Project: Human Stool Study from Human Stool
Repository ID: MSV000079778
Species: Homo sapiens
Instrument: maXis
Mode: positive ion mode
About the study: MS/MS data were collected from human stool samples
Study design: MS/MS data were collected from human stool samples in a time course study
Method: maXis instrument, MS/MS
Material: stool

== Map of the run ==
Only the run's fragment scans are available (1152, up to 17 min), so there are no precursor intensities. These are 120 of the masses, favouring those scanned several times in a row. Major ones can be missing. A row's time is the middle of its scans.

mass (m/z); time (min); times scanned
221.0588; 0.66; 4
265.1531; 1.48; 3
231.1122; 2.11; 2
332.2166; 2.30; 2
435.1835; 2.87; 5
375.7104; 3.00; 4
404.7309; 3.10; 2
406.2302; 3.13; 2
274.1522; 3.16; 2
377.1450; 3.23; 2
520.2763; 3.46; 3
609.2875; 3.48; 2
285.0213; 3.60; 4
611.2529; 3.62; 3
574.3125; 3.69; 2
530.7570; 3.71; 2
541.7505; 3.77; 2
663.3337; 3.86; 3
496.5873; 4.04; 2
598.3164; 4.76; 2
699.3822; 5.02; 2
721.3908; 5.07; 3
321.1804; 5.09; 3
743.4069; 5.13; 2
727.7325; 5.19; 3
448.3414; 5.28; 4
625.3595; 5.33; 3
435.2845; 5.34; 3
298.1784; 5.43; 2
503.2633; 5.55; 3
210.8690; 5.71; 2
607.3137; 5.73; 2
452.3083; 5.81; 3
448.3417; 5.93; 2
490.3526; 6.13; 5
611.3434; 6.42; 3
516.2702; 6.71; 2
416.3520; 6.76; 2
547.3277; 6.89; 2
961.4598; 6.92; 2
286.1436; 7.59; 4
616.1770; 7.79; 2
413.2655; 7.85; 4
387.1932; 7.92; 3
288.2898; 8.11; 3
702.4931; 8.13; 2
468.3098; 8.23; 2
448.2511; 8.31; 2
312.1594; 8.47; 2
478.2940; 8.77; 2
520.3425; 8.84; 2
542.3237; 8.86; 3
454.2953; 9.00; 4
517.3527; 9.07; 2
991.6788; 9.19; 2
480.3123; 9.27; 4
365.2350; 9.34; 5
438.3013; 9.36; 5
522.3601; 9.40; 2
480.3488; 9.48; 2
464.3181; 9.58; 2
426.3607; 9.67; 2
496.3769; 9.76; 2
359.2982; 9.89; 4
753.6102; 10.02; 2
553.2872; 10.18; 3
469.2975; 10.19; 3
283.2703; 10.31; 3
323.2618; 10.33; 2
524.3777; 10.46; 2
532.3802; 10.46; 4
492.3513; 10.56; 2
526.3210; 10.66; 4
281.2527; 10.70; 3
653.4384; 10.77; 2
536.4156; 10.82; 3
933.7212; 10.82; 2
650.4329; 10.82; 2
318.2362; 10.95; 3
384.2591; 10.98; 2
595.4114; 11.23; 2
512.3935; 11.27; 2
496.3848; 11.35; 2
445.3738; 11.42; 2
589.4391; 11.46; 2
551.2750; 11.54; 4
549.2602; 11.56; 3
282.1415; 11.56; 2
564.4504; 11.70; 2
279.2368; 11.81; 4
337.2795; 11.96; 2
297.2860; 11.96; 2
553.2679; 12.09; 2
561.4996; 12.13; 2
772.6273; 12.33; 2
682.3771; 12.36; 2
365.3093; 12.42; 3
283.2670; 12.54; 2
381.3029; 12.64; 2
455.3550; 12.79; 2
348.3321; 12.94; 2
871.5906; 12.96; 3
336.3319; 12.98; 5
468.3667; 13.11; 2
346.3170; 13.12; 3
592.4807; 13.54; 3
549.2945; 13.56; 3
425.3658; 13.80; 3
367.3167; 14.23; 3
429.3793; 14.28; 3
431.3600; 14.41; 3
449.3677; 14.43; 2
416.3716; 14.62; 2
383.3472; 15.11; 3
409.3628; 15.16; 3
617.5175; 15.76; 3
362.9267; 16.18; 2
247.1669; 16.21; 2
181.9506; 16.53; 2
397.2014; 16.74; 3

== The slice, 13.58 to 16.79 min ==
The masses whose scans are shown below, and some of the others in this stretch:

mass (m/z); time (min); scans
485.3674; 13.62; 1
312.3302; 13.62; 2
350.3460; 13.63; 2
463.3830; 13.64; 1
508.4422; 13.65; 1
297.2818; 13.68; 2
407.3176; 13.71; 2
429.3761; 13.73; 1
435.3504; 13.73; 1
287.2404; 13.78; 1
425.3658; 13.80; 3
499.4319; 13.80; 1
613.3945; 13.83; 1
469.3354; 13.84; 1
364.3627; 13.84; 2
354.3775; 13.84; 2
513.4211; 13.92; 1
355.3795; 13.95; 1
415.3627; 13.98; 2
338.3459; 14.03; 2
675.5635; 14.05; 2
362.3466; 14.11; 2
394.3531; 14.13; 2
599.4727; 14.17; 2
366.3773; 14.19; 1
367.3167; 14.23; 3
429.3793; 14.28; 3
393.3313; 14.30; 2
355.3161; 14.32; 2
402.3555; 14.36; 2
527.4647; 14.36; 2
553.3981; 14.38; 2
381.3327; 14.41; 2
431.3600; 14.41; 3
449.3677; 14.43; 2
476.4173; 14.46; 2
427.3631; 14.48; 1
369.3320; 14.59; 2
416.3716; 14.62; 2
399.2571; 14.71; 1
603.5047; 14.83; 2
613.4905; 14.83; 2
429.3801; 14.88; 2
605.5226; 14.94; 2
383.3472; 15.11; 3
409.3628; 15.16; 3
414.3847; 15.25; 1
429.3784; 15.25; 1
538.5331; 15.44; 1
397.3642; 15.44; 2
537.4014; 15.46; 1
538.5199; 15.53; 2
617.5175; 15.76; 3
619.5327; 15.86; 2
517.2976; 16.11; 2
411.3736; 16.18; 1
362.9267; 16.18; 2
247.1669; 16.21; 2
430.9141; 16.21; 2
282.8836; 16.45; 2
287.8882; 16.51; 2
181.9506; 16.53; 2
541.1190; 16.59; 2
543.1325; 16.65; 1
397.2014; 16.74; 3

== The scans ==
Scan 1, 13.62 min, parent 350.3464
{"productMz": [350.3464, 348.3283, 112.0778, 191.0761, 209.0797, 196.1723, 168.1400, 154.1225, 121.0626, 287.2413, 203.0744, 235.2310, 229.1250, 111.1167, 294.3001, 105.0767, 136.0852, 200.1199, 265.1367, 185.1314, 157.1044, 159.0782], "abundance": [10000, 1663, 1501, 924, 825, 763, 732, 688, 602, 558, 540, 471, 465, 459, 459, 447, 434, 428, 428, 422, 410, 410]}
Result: Best ion formula, uncertain: C23H44NO+. A better scan would help confirm this.

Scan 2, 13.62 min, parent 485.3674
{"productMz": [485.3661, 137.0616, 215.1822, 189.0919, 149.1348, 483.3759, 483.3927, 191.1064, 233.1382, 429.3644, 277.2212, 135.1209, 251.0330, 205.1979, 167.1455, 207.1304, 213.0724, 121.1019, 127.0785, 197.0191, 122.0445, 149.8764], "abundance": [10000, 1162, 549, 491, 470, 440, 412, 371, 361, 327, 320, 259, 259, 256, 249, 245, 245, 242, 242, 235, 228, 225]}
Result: Small ions: 167.1455 C11H19O+, 149.1348 C11H17+.

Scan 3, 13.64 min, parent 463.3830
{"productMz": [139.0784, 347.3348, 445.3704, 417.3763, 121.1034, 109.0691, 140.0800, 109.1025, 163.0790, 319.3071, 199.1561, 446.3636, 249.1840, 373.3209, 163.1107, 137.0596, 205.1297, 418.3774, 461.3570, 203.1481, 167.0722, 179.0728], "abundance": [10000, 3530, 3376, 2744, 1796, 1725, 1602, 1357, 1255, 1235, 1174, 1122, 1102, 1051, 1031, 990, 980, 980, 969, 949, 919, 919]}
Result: Precursor loses H2O to 445.3704, CH2O2 to 417.3763. Small ions: 121.1034 C9H13+, 109.1025 C8H13+.

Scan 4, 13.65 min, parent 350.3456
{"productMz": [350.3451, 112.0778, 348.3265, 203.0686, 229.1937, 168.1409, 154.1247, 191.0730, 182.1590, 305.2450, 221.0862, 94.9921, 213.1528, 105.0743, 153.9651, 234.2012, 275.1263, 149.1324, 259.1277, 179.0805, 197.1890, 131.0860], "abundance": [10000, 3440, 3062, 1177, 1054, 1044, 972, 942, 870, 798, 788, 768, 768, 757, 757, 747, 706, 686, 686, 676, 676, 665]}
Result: Best ion formula, uncertain: C23H44NO+. A better scan would help confirm this.

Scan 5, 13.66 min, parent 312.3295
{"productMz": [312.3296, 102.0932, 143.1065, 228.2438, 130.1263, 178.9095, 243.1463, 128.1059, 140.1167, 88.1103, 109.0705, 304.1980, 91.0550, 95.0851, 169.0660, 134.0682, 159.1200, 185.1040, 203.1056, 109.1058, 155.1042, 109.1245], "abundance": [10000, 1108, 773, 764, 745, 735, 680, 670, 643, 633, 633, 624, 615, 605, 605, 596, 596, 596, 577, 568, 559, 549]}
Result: Best ion formula, uncertain: C20H42NO+. A better scan would help confirm this.

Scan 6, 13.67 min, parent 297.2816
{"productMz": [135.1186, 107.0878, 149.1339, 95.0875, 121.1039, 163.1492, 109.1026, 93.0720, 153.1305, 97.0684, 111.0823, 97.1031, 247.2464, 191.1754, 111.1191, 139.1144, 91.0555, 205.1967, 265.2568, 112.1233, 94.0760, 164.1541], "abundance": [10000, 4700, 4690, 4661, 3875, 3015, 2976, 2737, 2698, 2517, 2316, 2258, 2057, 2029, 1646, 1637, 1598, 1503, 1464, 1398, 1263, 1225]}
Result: Likely the lipid FA 18:1 methyl ester (C19H36O2, [M+H]+). (p = 0.70).
Peaks:
  m/z 91.0555 C7H7+
  m/z 93.0720 C7H9+
  m/z 95.0875 C7H11+
  m/z 97.1031 C7H13+
  m/z 107.0878 C8H11+
  m/z 109.1026 C8H13+ (loss of C11H24O2)
  m/z 111.0823 C7H11O+ (loss of C12H26O)
  m/z 111.1191 C8H15+ (loss of C11H22O2)
  m/z 135.1186 C10H15+
  m/z 149.1339 C11H17+
  m/z 163.1492 C12H19+
  m/z 265.2568 C18H33O+ (loss of CH4O)

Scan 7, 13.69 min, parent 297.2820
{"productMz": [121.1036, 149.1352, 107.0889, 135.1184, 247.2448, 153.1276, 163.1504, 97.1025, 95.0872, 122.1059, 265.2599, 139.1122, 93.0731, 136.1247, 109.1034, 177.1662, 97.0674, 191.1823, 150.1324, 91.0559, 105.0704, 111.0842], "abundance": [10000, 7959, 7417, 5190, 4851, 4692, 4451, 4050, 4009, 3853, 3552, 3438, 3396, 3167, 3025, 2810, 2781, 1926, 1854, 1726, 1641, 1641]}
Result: Tentatively the lipid FA 18:1 methyl ester (C19H36O2, [M+H]+). (p = 0.69).
Peaks:
  m/z 91.0559 C7H7+
  m/z 95.0872 C7H11+
  m/z 97.1025 C7H13+
  m/z 105.0704 C8H9+
  m/z 109.1034 C8H13+ (loss of C11H24O2)
  m/z 121.1036 C9H13+
  m/z 135.1184 C10H15+
  m/z 139.1122 C9H15O+ (loss of C10H22O)
  m/z 153.1276 C10H17O+ (loss of C9H20O)
  m/z 163.1504 C12H19+
  m/z 247.2448 C18H31+

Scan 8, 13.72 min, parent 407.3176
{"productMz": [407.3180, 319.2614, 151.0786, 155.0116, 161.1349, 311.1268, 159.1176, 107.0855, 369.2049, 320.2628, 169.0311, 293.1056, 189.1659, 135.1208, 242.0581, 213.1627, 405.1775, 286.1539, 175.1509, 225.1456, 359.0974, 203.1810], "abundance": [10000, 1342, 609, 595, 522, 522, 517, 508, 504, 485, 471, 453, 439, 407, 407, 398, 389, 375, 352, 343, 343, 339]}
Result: No annotation.

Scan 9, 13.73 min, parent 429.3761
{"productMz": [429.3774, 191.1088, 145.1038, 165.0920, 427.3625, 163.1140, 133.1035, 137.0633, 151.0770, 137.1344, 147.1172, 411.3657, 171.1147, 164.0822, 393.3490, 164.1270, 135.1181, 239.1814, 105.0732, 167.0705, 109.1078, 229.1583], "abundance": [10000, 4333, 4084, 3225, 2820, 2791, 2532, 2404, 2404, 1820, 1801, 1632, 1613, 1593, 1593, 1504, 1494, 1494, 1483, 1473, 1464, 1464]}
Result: Precursor loses H2O to 411.3657. Small ions: 164.1270 C7H18NO3+, 137.1344 C10H17+, 135.1181 C10H15+.

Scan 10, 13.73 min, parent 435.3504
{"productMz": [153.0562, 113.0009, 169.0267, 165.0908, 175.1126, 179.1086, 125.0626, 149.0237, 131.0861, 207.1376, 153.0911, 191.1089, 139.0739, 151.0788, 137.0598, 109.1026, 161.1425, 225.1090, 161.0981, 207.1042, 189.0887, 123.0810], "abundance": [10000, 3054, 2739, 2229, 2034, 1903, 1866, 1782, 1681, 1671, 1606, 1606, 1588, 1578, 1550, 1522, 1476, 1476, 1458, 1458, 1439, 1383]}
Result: Small ions: 109.1026 C8H13+.

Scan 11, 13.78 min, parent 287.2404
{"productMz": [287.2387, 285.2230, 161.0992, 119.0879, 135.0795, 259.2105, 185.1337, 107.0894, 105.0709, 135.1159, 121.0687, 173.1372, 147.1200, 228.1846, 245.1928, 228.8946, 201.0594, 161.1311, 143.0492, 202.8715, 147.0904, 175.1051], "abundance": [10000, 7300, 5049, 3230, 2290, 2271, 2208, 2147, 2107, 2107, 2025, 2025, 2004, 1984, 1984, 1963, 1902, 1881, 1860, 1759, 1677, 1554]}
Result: Ranked ion formulas (unconfirmed): C17H35OS+, score 0.15. Precursor loses C2H4 to 259.2105, C3H6 to 245.1928.

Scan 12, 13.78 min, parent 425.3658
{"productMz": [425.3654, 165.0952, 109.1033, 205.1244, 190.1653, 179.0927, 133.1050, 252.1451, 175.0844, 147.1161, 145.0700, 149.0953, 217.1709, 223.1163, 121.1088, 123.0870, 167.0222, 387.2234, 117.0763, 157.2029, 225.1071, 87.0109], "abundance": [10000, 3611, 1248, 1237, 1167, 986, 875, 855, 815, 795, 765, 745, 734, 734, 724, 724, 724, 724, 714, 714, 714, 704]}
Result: Small ions: 109.1033 C8H13+.

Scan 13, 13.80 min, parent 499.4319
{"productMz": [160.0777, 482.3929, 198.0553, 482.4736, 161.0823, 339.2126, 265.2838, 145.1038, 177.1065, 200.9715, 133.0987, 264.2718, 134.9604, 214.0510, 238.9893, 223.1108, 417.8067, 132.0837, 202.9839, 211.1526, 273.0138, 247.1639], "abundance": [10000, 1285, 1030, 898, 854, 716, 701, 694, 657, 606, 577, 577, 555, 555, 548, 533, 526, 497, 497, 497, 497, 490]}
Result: [M+H]+ of C32H54N2O2; a weak lead is N-behenoyl-5-hydroxytryptamide, CCCCCCCCCCCCCCCCCCCCCC(=O)NCCc1c[nH]c2ccc(O)cc12 or something close to it. (p = 0.67). Likely class: Indoles and derivatives. A better scan would help confirm this.
Candidates for C32H54N2O2 [M+H]+, with the chance of each:
  0.32 N-behenoyl-5-hydroxytryptamide, CCCCCCCCCCCCCCCCCCCCCC(=O)NCCc1c[nH]c2ccc(O)cc12
  0.68 none of these
Peaks:
  m/z 133.0987 C5H13N2O2+
  m/z 160.0777 C10H10NO+
  m/z 223.1108 C16H15O+
  m/z 264.2718 C18H34N+

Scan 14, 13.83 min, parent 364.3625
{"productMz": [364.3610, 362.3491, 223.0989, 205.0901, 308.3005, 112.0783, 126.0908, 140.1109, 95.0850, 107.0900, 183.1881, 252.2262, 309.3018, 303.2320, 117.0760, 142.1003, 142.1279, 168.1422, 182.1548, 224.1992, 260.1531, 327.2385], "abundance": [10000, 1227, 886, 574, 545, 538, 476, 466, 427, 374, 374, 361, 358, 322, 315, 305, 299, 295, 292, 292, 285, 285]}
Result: Precursor loses C4H8 to 308.3005.

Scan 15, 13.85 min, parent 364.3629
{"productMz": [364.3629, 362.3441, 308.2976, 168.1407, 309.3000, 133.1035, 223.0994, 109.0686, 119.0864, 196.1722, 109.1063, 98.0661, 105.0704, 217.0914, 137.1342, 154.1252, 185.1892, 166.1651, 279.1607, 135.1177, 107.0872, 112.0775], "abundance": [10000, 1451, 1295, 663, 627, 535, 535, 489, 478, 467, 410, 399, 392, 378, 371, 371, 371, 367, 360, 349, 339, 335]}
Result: Small ions: 154.1252 C9H16NO+, 137.1342 C10H17+, 107.0872 C8H11+.

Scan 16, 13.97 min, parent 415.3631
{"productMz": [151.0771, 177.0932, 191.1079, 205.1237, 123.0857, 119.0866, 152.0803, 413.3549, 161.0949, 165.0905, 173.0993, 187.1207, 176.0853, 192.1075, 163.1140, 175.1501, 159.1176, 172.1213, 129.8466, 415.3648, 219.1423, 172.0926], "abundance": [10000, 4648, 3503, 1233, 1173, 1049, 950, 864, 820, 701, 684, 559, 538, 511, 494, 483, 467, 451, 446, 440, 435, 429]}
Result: Best ion formula, uncertain: C28H47O2+. A better scan would help confirm this. (p = 0.75).
Peaks:
  m/z 119.0866 C9H11+
  m/z 151.0771 C9H11O2+
  m/z 159.1176 C12H15+
  m/z 161.0949 C11H13O+
  m/z 163.1140 C11H15O+
  m/z 165.0905 C10H13O2+
  m/z 175.1501 C13H19+
  m/z 177.0932 C11H13O2+
  m/z 191.1079 C12H15O2+
  m/z 205.1237 C13H17O2+

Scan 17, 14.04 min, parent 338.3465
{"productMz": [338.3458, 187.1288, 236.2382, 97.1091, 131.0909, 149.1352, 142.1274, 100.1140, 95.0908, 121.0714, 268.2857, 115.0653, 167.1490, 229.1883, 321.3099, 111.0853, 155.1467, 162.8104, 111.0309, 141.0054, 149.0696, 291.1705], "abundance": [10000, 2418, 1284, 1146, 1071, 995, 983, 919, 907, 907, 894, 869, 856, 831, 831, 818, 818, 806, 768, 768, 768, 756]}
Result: Best ion formula, uncertain: C22H44NO+. A better scan would help confirm this.

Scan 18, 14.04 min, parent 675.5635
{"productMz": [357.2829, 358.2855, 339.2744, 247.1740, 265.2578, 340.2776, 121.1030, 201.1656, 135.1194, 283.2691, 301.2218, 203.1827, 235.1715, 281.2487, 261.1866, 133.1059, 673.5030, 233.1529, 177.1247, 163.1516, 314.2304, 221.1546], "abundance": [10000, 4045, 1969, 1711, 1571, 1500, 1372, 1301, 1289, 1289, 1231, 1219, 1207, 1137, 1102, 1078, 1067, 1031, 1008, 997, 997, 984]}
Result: Ion C42H75O6+, likely [M+H]+ of C42H74O6; structure open. A better scan would help confirm this. (p = 0.72).
Candidates for C42H74O6 [M+H]+, with the chance of each:
  0.06 CCCCCCC(O)CCCCCCCCCCC(=O)OC1CCC2(C)C(CCC3C2CC(O)C2(C)C(C(C)CCC(=O)O)CCC32)C1 (in silico)
  0.04 CCCCCCC(O)CCCCCCCCCCC(=O)OC1CCC2(C)C(C1)CC(O)C1C2CCC2(C)C(C(C)CCC(=O)O)CCC12 (in silico)
  0.90 none of these
Peaks:
  m/z 121.1030 C9H13+
  m/z 201.1656 C15H21+
  m/z 203.1827 C15H23+
  m/z 221.1546 C14H21O2+
  m/z 233.1529 C15H21O2+
  m/z 235.1715 C15H23O2+
  m/z 261.1866 C17H25O2+
  m/z 281.2487 C18H33O2+
  m/z 357.2829 C24H37O2+

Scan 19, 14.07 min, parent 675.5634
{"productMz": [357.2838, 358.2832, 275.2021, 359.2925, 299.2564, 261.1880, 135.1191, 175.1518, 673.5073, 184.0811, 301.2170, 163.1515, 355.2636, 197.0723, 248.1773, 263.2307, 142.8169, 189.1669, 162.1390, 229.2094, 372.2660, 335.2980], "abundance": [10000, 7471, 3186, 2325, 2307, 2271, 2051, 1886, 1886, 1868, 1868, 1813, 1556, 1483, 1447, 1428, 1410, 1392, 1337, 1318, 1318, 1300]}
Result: Ion C42H75O6+, likely [M+H]+ of C42H74O6; structure open. A better scan would help confirm this. (p = 0.76).
Candidates for C42H74O6 [M+H]+, with the chance of each:
  0.06 CCCCCCC(O)CCCCCCCCCCC(=O)OC1CCC2(C)C(CCC3C2CC(O)C2(C)C(C(C)CCC(=O)O)CCC32)C1 (in silico)
  0.04 CCCCCCC(O)CCCCCCCCCCC(=O)OC1CCC2(C)C(C1)CC(O)C1C2CCC2(C)C(C(C)CCC(=O)O)CCC12 (in silico)
  0.90 none of these
Peaks:
  m/z 135.1191 C10H15+
  m/z 189.1669 C14H21+
  m/z 261.1880 C17H25O2+
  m/z 275.2021 C18H27O2+
  m/z 299.2564 C18H35O3+
  m/z 301.2170 C20H29O2+
  m/z 335.2980 C22H39O2+
  m/z 355.2636 C24H35O2+
  m/z 357.2838 C24H37O2+
  m/z 359.2925 C24H39O2+

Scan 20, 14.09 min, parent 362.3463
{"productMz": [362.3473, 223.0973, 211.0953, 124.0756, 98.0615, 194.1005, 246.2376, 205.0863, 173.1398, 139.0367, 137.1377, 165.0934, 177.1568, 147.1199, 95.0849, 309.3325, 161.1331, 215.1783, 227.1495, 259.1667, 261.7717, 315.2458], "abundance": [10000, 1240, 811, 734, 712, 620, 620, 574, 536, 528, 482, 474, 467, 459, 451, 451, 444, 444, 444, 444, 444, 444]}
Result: Best ion formula, uncertain: C24H44NO+. A better scan would help confirm this.

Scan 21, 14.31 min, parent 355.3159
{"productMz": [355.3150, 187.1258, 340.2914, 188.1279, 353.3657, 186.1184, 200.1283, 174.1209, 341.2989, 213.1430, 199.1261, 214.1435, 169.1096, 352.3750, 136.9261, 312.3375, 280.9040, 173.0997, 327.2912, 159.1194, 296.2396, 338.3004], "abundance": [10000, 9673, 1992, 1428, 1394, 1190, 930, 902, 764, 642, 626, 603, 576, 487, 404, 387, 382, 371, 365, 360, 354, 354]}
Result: Best ion formula, uncertain: C24H39N2+. A better scan would help confirm this. (p = 0.72).
Peaks:
  m/z 187.1258 C12H15N2+ (loss of C12H24)
  m/z 199.1261 C13H15N2+ (loss of C11H24)
  m/z 341.2989 C23H37N2+ (loss of CH2)
  m/z 355.3150 precursor

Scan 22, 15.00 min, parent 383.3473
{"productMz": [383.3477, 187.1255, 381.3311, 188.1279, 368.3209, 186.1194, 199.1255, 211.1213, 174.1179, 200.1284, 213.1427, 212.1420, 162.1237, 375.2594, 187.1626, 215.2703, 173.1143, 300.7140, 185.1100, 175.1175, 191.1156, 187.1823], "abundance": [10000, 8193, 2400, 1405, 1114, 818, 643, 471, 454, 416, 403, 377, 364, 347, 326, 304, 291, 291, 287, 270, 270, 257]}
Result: Best ion formula, uncertain: C26H43N2+. A better scan would help confirm this. (p = 0.70).
Peaks:
  m/z 187.1255 C12H15N2+ (loss of C14H28)
  m/z 199.1255 C13H15N2+ (loss of C13H28)
  m/z 212.1420 C15H18N+ (loss of C11H25N)
  m/z 383.3477 precursor

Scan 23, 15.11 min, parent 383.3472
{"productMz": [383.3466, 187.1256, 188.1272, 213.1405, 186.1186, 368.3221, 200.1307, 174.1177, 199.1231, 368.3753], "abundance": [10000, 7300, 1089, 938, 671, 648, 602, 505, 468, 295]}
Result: Best ion formula, uncertain: C26H43N2+. (p = 0.82).
Peaks:
  m/z 187.1256 C12H15N2+ (loss of C14H28)
  m/z 199.1231 C13H15N2+ (loss of C13H28)
  m/z 213.1405 C14H17N2+ (loss of C12H26)
  m/z 383.3466 precursor

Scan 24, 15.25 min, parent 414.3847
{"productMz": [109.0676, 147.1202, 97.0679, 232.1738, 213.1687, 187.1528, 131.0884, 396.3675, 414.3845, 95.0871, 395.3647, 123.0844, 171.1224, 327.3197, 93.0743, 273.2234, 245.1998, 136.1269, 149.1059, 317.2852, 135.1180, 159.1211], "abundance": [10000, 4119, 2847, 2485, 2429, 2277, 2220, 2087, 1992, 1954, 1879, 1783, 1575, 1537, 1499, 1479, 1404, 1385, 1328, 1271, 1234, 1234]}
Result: Small ions: 135.1180 C10H15+, 95.0871 C7H11+.

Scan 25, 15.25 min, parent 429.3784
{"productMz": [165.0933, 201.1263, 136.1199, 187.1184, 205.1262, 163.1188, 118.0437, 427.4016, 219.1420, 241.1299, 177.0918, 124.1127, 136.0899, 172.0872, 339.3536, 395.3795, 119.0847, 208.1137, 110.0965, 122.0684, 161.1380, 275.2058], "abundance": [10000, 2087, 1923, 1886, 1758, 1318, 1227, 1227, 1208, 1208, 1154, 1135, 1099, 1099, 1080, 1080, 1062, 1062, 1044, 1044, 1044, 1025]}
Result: Best ion formula, uncertain: C29H49O2+. A better scan would help confirm this.

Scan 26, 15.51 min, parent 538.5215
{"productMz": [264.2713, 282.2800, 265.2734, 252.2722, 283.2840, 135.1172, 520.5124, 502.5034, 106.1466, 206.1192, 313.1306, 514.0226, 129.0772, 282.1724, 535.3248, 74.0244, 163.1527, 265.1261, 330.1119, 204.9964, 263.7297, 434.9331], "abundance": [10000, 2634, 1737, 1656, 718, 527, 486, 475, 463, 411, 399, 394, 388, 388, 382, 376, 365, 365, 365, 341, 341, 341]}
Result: The fragments point to ceramide: Cer 18:1;O2/16:0, C34H67NO3, [M+H]+.
Peaks:
  m/z 135.1172 C10H15+
  m/z 252.2722 C17H34N+
  m/z 264.2713 C18H34N+
  m/z 282.2800 C18H36NO+
  m/z 502.5034 C34H64NO+ (loss of 2 H2O)
  m/z 520.5124 C34H66NO2+ (loss of H2O)

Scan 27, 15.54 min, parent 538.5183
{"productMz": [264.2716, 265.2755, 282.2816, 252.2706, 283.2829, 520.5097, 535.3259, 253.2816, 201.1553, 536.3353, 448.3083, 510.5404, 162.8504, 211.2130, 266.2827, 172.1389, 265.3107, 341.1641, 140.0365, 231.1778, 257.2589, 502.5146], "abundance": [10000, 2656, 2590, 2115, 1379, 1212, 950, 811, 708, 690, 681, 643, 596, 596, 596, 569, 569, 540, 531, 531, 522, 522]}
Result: The fragments point to ceramide: Cer 18:1;O2/16:0, C34H67NO3, [M+H]+. Double-bond positions are not determined.
Peaks:
  m/z 231.1778 C16H23O+
  m/z 252.2706 C17H34N+
  m/z 264.2716 C18H34N+
  m/z 266.2827 C18H36N+
  m/z 282.2816 C18H36NO+
  m/z 520.5097 C34H66NO2+ (loss of H2O)

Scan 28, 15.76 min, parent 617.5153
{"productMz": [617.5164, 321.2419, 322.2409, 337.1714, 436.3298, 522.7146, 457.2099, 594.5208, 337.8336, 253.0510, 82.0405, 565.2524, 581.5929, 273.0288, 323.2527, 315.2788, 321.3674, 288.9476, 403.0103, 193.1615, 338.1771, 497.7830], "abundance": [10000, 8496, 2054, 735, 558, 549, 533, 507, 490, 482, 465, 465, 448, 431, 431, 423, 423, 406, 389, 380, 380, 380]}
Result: Ion C37H70NaO5+, likely [M+Na]+ of C37H70O5; structure open. A better scan would help confirm this. (p = 0.89).
Peaks:
  m/z 193.1615 C13H21O+
  m/z 617.5164 precursor

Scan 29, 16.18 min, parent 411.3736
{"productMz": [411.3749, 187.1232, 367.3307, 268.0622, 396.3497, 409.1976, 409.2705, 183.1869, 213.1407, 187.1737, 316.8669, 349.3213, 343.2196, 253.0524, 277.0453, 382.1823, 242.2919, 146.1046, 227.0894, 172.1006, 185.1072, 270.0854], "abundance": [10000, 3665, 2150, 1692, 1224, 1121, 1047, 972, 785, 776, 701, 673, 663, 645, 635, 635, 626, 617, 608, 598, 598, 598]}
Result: Not annotated.

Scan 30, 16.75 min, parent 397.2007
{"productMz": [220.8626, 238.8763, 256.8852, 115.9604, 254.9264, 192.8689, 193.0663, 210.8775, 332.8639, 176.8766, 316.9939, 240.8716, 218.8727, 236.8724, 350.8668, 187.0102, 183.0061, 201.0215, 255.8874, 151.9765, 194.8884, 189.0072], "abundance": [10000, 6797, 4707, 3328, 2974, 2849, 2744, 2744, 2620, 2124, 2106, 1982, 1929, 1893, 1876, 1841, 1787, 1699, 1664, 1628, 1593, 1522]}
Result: No annotation.

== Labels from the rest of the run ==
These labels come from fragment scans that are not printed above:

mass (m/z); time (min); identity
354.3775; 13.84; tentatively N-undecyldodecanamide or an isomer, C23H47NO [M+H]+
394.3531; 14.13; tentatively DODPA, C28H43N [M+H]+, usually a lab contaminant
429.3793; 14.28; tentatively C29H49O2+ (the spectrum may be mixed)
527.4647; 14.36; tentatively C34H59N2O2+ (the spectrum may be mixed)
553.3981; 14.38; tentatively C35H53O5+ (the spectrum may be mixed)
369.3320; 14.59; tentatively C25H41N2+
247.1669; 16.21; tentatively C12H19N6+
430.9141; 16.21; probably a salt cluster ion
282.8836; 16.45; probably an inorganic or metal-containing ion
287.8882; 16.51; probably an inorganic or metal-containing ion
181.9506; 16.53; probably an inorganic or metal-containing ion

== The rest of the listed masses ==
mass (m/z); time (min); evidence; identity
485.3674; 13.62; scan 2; no label
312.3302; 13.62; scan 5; tentatively C20H42NO+
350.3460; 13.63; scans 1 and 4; tentatively C23H44NO+
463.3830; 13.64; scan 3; no label
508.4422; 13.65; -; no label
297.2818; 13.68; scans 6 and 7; likely FA 18:1 methyl ester, C19H36O2 [M+H]+
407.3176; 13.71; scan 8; no label
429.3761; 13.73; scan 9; no label
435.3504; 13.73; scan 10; no label
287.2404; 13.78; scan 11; no label
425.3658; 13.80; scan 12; no label
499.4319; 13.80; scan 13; tentatively N-behenoyl-5-hydroxytryptamide or an isomer, C32H54N2O2 [M+H]+
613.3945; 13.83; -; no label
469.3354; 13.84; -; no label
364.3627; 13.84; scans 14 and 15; no label
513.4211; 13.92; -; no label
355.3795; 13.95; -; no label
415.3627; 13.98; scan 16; tentatively C28H47O2+
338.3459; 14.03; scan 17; tentatively C22H44NO+
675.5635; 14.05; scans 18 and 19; probably C42H74O6 [M+H]+
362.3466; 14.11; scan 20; tentatively C24H44NO+
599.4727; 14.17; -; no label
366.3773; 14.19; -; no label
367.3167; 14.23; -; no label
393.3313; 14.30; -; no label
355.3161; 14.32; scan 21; tentatively C24H39N2+
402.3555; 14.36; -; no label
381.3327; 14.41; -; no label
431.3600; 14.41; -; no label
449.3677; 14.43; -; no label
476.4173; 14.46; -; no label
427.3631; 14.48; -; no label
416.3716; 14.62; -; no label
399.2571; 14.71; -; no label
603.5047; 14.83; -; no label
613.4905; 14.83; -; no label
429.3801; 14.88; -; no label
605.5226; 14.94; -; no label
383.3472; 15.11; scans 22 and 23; tentatively C26H43N2+
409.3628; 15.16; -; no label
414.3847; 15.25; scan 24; no label
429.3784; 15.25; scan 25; tentatively C29H49O2+
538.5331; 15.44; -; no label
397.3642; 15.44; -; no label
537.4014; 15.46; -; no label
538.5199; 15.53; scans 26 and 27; Cer 18:1;O2/16:0, C34H67NO3 [M+H]+
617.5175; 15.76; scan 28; probably C37H70O5 [M+Na]+
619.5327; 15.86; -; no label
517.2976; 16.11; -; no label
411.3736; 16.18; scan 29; no label
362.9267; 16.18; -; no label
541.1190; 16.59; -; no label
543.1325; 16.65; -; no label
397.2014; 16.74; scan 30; no label